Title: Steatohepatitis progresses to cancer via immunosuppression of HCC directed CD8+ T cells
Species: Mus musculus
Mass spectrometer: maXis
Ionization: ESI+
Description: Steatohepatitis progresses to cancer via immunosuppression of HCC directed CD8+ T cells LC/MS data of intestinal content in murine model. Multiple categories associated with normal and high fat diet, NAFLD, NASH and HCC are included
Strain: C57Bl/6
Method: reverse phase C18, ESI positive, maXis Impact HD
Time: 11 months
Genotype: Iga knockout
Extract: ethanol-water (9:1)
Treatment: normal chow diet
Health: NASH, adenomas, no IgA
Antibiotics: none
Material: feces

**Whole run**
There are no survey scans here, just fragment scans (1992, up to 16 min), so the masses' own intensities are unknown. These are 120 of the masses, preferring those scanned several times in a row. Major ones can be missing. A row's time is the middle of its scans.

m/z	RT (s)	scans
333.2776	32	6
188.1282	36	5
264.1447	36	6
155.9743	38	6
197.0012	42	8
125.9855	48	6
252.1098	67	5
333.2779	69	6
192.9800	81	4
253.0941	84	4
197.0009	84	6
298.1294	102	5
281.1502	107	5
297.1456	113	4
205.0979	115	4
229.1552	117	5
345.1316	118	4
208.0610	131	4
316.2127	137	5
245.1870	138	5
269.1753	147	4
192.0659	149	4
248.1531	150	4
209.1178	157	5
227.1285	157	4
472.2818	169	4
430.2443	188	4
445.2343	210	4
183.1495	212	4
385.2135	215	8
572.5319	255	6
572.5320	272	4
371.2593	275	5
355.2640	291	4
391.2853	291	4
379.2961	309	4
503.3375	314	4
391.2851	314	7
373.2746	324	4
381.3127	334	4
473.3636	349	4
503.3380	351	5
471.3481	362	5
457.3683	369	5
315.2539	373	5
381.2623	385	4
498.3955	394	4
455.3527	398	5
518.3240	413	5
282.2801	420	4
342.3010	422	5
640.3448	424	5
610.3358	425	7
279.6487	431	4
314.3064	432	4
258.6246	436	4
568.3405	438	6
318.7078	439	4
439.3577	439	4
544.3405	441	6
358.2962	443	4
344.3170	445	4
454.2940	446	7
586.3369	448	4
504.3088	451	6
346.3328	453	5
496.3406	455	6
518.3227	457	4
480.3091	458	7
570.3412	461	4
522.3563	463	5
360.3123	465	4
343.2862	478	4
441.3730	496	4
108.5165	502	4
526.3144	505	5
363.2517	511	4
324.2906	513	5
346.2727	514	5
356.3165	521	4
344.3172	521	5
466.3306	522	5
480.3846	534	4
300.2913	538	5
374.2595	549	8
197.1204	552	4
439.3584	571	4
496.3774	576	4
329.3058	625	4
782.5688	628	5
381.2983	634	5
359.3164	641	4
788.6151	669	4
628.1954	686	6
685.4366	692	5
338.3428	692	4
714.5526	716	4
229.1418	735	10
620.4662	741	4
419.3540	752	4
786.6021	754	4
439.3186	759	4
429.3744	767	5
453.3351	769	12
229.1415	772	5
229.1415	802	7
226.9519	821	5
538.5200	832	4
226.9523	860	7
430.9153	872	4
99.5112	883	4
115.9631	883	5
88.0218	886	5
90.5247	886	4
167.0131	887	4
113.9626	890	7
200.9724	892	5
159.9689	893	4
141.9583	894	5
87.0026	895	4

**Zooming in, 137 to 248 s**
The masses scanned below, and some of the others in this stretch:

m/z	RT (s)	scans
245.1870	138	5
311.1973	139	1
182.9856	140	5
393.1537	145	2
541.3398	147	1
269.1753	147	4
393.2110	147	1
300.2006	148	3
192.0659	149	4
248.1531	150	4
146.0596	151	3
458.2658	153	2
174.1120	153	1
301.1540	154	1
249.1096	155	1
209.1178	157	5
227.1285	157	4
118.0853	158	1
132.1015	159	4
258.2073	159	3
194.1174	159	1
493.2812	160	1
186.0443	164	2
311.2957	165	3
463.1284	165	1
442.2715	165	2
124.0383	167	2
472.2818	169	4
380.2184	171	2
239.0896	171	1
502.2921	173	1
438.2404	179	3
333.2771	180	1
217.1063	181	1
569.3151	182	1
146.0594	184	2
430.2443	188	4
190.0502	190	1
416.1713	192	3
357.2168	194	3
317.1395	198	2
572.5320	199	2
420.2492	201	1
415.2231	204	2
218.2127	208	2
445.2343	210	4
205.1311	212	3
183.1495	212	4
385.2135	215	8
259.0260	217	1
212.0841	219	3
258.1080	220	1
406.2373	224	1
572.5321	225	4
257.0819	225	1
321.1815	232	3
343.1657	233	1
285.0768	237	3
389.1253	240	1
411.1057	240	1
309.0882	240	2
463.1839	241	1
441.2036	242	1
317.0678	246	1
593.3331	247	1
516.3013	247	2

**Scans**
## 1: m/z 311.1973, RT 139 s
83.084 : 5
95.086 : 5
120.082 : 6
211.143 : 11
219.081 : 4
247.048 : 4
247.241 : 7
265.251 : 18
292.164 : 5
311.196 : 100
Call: Best ion formula, uncertain: C16H27N2O4+. This ion alone may not settle the call.

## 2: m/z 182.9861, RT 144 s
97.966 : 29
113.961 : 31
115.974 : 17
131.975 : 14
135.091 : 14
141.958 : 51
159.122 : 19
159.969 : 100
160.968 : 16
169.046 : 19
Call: Reads as inorganic or metal-containing ion.

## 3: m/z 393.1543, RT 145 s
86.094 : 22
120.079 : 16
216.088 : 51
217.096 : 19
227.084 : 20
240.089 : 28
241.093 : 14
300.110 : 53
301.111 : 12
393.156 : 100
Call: Best ion formula, uncertain: C16H21N6O6+. A better scan would help confirm this.
Candidates for C16H20N6O6 [M+H]+, with the chance of each:
  COC(=O)NC(C(=O)OC)C(O)Cc1c(C)nc2n(C)c3nc[nH]c3c(=O)n12: 0.24
  other: 0.76
Peak assignments:
  393.156 C16H21N6O6+ (precursor)
  300.110 C14H14N5O3+ loss of C2H7NO3
  217.096 C12H13N2O2+
  120.079 C8H10N+

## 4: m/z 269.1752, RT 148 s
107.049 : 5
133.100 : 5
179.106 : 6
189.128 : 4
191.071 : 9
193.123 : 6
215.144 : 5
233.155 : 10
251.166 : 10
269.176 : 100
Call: C15H25O4+; most likely C15H24O4 as [M+H]+. No structure assigned.
Candidates for C15H24O4 [M+H]+, with the chance of each:
  Deoxydihydro-artemisinin, CC1CCC2C(C)C(O)OC3OC4(C)CCC1C32O4: 0.10
  CC1CCC2C(C)COC3OC4(C)CCC1C32OO4: 0.03
  other: 0.87
Peak assignments:
  269.176 C15H25O4+ (precursor)
  251.166 C15H23O3+ loss of H2O
  233.155 C15H21O2+ loss of 2 H2O
  215.144 C15H19O+ loss of 3 H2O
  193.123 C12H17O2+ loss of C3H8O2
  189.128 C13H17O+
  179.106 C11H15O2+ loss of C4H10O2
  133.100 C10H13+
  107.049 C7H7O+

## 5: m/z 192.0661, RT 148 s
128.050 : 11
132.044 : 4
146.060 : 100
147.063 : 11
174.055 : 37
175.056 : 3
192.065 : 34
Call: Likely (2-oxo-2,3-dihydro-1H-indol-3-yl)acetic acid, O=C(O)CC1C(O)=Nc2ccccc21 (C10H9NO3, [M+H]+).
Candidates for C10H9NO3 [M+H]+, with the chance of each:
  (2-oxo-2,3-dihydro-1H-indol-3-yl)acetic acid, O=C(O)CC1C(O)=Nc2ccccc21: 0.78
  4-hydroxy-1,2-dihydroquinoline-2-carboxylic acid, O=C(O)C1C=C(O)c2ccccc2N1: 0.03
  other: 0.19
Peak assignments:
  192.065 C10H10NO3+ (precursor)
  174.055 C10H8NO2+ loss of H2O
  146.060 C9H8NO+ loss of CH2O2
  132.044 C8H6NO+ loss of C2H4O2
  128.050 C9H6N+ loss of CH2O2 + H2O

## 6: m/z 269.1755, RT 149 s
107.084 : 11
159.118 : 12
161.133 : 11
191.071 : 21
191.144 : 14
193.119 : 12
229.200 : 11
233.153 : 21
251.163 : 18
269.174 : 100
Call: Best ion formula, uncertain: C15H25O4+.

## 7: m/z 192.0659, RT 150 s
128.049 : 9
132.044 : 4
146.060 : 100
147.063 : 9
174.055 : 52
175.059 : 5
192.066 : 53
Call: Likely (2-oxo-2,3-dihydro-1H-indol-3-yl)acetic acid, O=C(O)CC1C(O)=Nc2ccccc21 (C10H9NO3, [M+H]+).
Candidates for C10H9NO3 [M+H]+, with the chance of each:
  (2-oxo-2,3-dihydro-1H-indol-3-yl)acetic acid, O=C(O)CC1C(O)=Nc2ccccc21: 0.78
  4-hydroxy-1,2-dihydroquinoline-2-carboxylic acid, O=C(O)C1C=C(O)c2ccccc2N1: 0.03
  other: 0.19
Peak assignments:
  192.066 C10H10NO3+ (precursor)
  174.055 C10H8NO2+ loss of H2O
  146.060 C9H8NO+ loss of CH2O2
  128.049 C9H6N+ loss of CH2O2 + H2O

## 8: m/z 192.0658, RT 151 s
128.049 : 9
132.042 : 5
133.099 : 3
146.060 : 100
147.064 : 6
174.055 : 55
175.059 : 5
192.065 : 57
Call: Likely (2-oxo-2,3-dihydro-1H-indol-3-yl)acetic acid, O=C(O)CC1C(O)=Nc2ccccc21 (C10H9NO3, [M+H]+). Class: Indoles and derivatives.
Candidates for C10H9NO3 [M+H]+, with the chance of each:
  (2-oxo-2,3-dihydro-1H-indol-3-yl)acetic acid, O=C(O)CC1C(O)=Nc2ccccc21: 0.78
  4-hydroxy-1,2-dihydroquinoline-2-carboxylic acid, O=C(O)C1C=C(O)c2ccccc2N1: 0.03
  other: 0.19
Peak assignments:
  192.065 C10H10NO3+ (precursor)
  174.055 C10H8NO2+ loss of H2O
  146.060 C9H8NO+ loss of CH2O2
  128.049 C9H6N+ loss of CH2O2 + H2O

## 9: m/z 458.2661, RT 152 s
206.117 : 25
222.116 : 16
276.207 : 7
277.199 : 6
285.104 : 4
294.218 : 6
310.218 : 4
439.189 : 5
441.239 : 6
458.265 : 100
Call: C25H36N3O5+; most likely C25H35N3O5 as [M+H]+. No structure assigned. Class: Phenols. A better scan would help confirm this.
Peak assignments:
  458.265 C25H36N3O5+ (precursor)
  441.239 C25H33N2O5+ loss of NH3
  310.218 C21H28NO+
  294.218 C16H28N3O2+
  277.199 C14H29O5+
  276.207 C16H26N3O+
  206.117 C12H16NO2+

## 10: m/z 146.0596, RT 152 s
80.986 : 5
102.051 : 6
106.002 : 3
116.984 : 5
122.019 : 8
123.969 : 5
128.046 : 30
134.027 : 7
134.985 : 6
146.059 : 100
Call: The ion is C9H8NO+. A better scan would help confirm this.

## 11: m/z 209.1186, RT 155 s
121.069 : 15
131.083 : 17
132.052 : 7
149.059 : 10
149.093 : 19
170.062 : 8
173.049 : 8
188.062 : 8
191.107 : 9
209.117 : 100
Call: The ion is C12H17O3+. A better scan would help confirm this.

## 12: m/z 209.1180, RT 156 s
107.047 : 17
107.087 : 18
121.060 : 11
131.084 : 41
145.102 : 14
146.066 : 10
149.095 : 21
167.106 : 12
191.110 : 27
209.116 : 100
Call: The ion is C12H17O3+.

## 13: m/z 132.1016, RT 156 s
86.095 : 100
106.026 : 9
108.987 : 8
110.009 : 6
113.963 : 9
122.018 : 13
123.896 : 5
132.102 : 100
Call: C6H14NO2+; most likely C6H13NO2 as [M+H]+. No structure assigned. Class: Carboxylic acids and derivatives. A better scan would help confirm this.
Candidates for C6H13NO2 [M+H]+, with the chance of each:
  Leucine, CC(C)CC(N)C(=O)O: 0.12
  Isoleucine, CCC(C)C(N)C(=O)O: 0.06
  other: 0.82
Peak assignments:
  132.102 C6H14NO2+ (precursor)
  86.095 C5H12N+ loss of CH2O2

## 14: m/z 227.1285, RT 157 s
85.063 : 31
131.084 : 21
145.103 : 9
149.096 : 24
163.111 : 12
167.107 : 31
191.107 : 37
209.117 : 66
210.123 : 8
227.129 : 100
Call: [M+H]+ of C12H18O4; probably 12-hydroxyjasmonic acid, O=C(O)CC1CCC(=O)C1CC=CCCO or a near isomer.
Candidates for C12H18O4 [M+H]+, with the chance of each:
  12-hydroxyjasmonic acid, O=C(O)CC1CCC(=O)C1CC=CCCO: 0.46
  4'-hydroxyjasmonic acid, CC(O)C=CCC1C(=O)CCC1CC(=O)O: 0.03
  other: 0.51
Peak assignments:
  227.129 C12H19O4+ (precursor)
  209.117 C12H17O3+ loss of H2O
  191.107 C12H15O2+ loss of 2 H2O
  167.107 C10H15O2+ loss of C2H4O2
  163.111 C11H15O+ loss of CH2O2 + H2O
  149.096 C10H13O+ loss of C2H6O3
  131.084 C10H11+

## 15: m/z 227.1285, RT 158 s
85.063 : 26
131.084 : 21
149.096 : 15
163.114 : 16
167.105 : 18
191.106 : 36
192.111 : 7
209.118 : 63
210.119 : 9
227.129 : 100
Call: Tentatively 12-hydroxyjasmonic acid, O=C(O)CC1CCC(=O)C1CC=CCCO or a related isomer (C12H18O4, [M+H]+).
Candidates for C12H18O4 [M+H]+, with the chance of each:
  12-hydroxyjasmonic acid, O=C(O)CC1CCC(=O)C1CC=CCCO: 0.45
  4'-hydroxyjasmonic acid, CC(O)C=CCC1C(=O)CCC1CC(=O)O: 0.03
  other: 0.52
Peak assignments:
  227.129 C12H19O4+ (precursor)
  209.118 C12H17O3+ loss of H2O
  191.106 C12H15O2+ loss of 2 H2O
  167.105 C10H15O2+ loss of C2H4O2
  149.096 C10H13O+ loss of C2H6O3
  131.084 C10H11+
  85.063 C5H9O+

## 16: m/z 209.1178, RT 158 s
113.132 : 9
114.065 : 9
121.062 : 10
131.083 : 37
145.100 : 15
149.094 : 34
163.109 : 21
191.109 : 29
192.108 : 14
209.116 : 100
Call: Comes out with scan 14, and together they fit one molecule, C12H18O4, as [M+H]+ there and [M+H-H2O]+ here. So this ion is probably C12H17O3+.

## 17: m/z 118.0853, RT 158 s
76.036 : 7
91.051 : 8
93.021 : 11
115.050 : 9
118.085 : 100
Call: Best ion formula, uncertain: C5H12NO2+. A better scan would help confirm this.

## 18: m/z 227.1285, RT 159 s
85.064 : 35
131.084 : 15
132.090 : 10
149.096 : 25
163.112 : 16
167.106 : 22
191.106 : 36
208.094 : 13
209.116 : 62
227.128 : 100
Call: Tentatively 12-hydroxyjasmonic acid, O=C(O)CC1CCC(=O)C1CC=CCCO or a related isomer (C12H18O4, [M+H]+).
Candidates for C12H18O4 [M+H]+, with the chance of each:
  12-hydroxyjasmonic acid, O=C(O)CC1CCC(=O)C1CC=CCCO: 0.44
  4'-hydroxyjasmonic acid, CC(O)C=CCC1C(=O)CCC1CC(=O)O: 0.03
  other: 0.53
Peak assignments:
  227.128 C12H19O4+ (precursor)
  209.116 C12H17O3+ loss of H2O
  191.106 C12H15O2+ loss of 2 H2O
  167.106 C10H15O2+ loss of C2H4O2
  163.112 C11H15O+ loss of CH2O2 + H2O
  149.096 C10H13O+ loss of C2H6O3
  131.084 C10H11+
  85.064 C5H9O+

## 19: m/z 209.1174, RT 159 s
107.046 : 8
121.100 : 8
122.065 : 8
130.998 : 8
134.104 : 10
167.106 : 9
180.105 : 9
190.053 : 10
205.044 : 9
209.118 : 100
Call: Elutes with scan 14, and the two masses fit one molecule, C12H18O4, as [M+H]+ there and [M+H-H2O]+ here. The ion is then C12H17O3+.

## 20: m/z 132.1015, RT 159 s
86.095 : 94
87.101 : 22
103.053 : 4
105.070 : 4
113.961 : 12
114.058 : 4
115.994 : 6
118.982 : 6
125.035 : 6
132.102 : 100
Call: The ion is C6H14NO2+. A better scan would help confirm this.

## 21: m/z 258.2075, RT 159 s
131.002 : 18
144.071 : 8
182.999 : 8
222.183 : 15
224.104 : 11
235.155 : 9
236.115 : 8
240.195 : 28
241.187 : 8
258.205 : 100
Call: Best ion formula, uncertain: C14H28NO3+.

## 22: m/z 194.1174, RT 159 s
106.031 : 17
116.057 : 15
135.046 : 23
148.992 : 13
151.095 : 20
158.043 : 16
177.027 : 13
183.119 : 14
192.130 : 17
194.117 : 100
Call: Best ion formula, uncertain: C11H16NO2+. A better scan would help confirm this. Much of the strong signal is not assigned to this ion.

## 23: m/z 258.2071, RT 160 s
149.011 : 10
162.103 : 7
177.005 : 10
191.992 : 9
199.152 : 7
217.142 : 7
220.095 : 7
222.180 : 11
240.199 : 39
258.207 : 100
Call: Best ion formula, uncertain: C14H28NO3+. A better scan would help confirm this.

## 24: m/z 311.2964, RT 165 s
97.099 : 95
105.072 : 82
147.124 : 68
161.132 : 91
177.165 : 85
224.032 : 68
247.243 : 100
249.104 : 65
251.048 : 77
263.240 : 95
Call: Best ion formula, uncertain: C20H39O2+. A better scan would help confirm this. Much of the strong signal is not assigned to this ion.

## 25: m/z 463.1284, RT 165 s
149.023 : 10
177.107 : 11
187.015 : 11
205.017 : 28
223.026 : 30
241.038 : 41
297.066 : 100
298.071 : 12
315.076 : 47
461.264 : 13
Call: Candidate ion formulas, none certain: C20H23N4O7S+, score 0.20. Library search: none.

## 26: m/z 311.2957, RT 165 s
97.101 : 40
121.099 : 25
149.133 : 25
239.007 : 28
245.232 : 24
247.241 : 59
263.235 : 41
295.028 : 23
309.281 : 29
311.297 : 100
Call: Best ion formula, uncertain: C20H39O2+.

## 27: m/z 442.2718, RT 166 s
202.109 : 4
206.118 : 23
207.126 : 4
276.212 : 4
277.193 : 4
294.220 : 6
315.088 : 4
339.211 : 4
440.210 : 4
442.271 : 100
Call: C25H36N3O4+; most likely C25H35N3O4 as [M+H]+. No structure assigned. A better scan would help confirm this.
Candidates for C25H35N3O4 [M+H]+, with the chance of each:
  NCCCCN(CCCNC(=O)CCc1ccc(O)cc1)C(=O)CCc1ccc(O)cc1 (in silico): 0.10
  O=C(CCc1ccc(O)cc1)NCCCCNCCCNC(=O)CCc1ccc(O)cc1 (in silico): 0.04
  other: 0.86
Peak assignments:
  442.271 C25H36N3O4+ (precursor)
  206.118 C12H16NO2+
  202.109 C9H16NO4+

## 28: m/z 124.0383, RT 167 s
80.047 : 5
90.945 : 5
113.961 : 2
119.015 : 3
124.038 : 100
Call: Best ion formula, uncertain: C6H6NO2+. A better scan would help confirm this.

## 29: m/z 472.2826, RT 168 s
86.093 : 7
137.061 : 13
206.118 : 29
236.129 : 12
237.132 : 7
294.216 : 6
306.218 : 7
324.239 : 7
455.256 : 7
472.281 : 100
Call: Mass differences fit NH3 to 455.256. Candidate ion formulas, none certain: C23H42N3O5S+, score 0.33; C26H38N3O5+, score 0.16. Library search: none.

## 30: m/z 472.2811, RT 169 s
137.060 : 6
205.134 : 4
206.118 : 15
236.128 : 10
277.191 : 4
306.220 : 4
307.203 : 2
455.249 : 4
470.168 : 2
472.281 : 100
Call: Candidate ion formulas, none certain: C26H38N3O5+, score 0.14. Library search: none.

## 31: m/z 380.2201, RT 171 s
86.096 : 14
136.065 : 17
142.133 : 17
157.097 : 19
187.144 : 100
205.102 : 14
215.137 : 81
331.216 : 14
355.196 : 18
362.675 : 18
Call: C19H30N3O5+; most likely C19H29N3O5 as [M+H]+. No structure assigned. A better scan would help confirm this.
Candidates for C19H29N3O5 [M+H]+, with the chance of each:
  Thr-Leu-Phe, CC(C)CC(NC(=O)C(N)C(C)O)C(=O)NC(Cc1ccccc1)C(=O)O: 0.18
  Thr-Ile-Phe, CCC(C)C(NC(=O)C(N)C(C)O)C(=O)NC(Cc1ccccc1)C(=O)O: 0.17
  Leu-Thr-Phe, CC(C)CC(N)C(=O)NC(C(=O)NC(Cc1ccccc1)C(=O)O)C(C)O: 0.03
  other: 0.62
Peak assignments:
  215.137 C10H19N2O3+
  205.102 C16H13+
  187.144 C9H19N2O2+
  157.097 C7H13N2O2+
  142.133 C7H16N3+
  86.096 C5H12N+

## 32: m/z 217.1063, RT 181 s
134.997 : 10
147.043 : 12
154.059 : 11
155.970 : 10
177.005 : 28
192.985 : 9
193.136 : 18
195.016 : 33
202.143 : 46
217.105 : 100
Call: No confident formula. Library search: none.

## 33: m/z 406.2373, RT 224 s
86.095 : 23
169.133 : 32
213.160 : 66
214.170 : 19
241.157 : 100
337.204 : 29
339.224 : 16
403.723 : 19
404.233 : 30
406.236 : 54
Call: Best ion formula, uncertain: C21H32N3O5+. A better scan would help confirm this.
Peak assignments:
  406.236 C21H32N3O5+ (precursor)
  337.204 C19H29O5+ loss of C2H3N3
  241.157 C17H21O+
  213.160 C11H21N2O2+
  169.133 C9H17N2O+
  86.095 C5H12N+

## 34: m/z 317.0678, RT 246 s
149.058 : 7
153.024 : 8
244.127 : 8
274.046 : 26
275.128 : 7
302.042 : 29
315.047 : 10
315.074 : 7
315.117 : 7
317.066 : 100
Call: The ion is C16H13O7+. A better scan would help confirm this.

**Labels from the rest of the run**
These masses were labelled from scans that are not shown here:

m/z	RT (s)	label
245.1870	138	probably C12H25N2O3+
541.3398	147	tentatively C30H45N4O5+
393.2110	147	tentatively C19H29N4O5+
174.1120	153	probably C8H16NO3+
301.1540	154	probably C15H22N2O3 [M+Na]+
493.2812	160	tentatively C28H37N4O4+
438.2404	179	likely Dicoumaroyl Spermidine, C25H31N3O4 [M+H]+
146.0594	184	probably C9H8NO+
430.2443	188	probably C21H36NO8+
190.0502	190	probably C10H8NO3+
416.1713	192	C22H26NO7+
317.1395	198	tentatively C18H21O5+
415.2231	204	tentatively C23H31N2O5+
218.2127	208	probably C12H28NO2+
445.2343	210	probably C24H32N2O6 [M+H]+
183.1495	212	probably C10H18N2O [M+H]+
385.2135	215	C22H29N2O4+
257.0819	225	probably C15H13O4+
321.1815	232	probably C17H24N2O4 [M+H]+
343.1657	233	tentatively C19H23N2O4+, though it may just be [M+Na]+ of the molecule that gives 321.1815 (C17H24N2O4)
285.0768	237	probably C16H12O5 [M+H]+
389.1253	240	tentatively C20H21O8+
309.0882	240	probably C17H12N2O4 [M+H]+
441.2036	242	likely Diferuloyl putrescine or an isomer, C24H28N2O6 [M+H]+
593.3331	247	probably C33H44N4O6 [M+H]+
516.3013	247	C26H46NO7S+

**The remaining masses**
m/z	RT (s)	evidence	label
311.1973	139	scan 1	tentatively C16H27N2O4+
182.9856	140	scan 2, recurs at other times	probably an inorganic or metal-containing ion (perhaps background, or a peak's tail)
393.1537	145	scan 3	tentatively C16H21N6O6+
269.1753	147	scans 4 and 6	probably C15H24O4 [M+H]+
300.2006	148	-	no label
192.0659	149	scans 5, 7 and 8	likely (2-oxo-2,3-dihydro-1H-indol-3-yl)acetic acid, C10H9NO3 [M+H]+
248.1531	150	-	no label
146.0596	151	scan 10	probably C9H8NO+
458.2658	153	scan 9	probably C25H35N3O5 [M+H]+
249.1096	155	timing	probably [M+Na]+ of the molecule that gives 227.1285 (likely 12-hydroxyjasmonic acid or an isomer)
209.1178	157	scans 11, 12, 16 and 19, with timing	probably [M+H-H2O]+ of the molecule that gives 227.1285 (likely 12-hydroxyjasmonic acid or an isomer)
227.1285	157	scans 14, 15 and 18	likely 12-hydroxyjasmonic acid or an isomer, C12H18O4 [M+H]+
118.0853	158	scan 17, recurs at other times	tentatively C5H12NO2+ (perhaps background, or a peak's tail)
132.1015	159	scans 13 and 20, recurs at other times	probably C6H13NO2 [M+H]+ (perhaps background, or a peak's tail)
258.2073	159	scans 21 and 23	tentatively C14H28NO3+
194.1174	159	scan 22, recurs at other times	tentatively C11H16NO2+ (the spectrum may be mixed) (perhaps background, or a peak's tail)
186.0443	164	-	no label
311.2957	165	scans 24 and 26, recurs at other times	tentatively C20H39O2+ (the spectrum may be mixed) (perhaps background, or a peak's tail)
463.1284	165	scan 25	no label
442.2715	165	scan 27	probably C25H35N3O4 [M+H]+
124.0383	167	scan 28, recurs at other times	tentatively C6H6NO2+ (perhaps background, or a peak's tail)
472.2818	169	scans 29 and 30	no label
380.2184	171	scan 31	probably C19H29N3O5 [M+H]+
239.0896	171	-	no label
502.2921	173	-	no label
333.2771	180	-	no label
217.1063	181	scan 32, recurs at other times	no label (perhaps background, or a peak's tail)
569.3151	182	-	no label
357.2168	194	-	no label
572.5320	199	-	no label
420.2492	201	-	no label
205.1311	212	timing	probably [M+Na]+ of the molecule that gives 183.1495 (C10H18N2O)
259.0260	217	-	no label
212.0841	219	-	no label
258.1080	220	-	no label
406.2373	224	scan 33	tentatively C21H32N3O5+
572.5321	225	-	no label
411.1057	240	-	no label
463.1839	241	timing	probably [M+Na]+ of the molecule that gives 441.2036 (likely Diferuloyl putrescine or an isomer)
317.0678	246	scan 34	probably C16H13O7+

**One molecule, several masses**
- At 157 s, 3 masses probably come from one molecule, likely 12-hydroxyjasmonic acid or an isomer (C12H18O4): 227.1285 [M+H]+, 249.1096 [M+Na]+ and 209.1178 [M+H-H2O]+.
- At 212 s, 2 masses probably come from one molecule, C10H18N2O: 183.1495 [M+H]+ and 205.1311 [M+Na]+.
- At 242 s, 2 masses probably come from one molecule, likely Diferuloyl putrescine or an isomer (C24H28N2O6): 441.2036 [M+H]+ and 463.1839 [M+Na]+.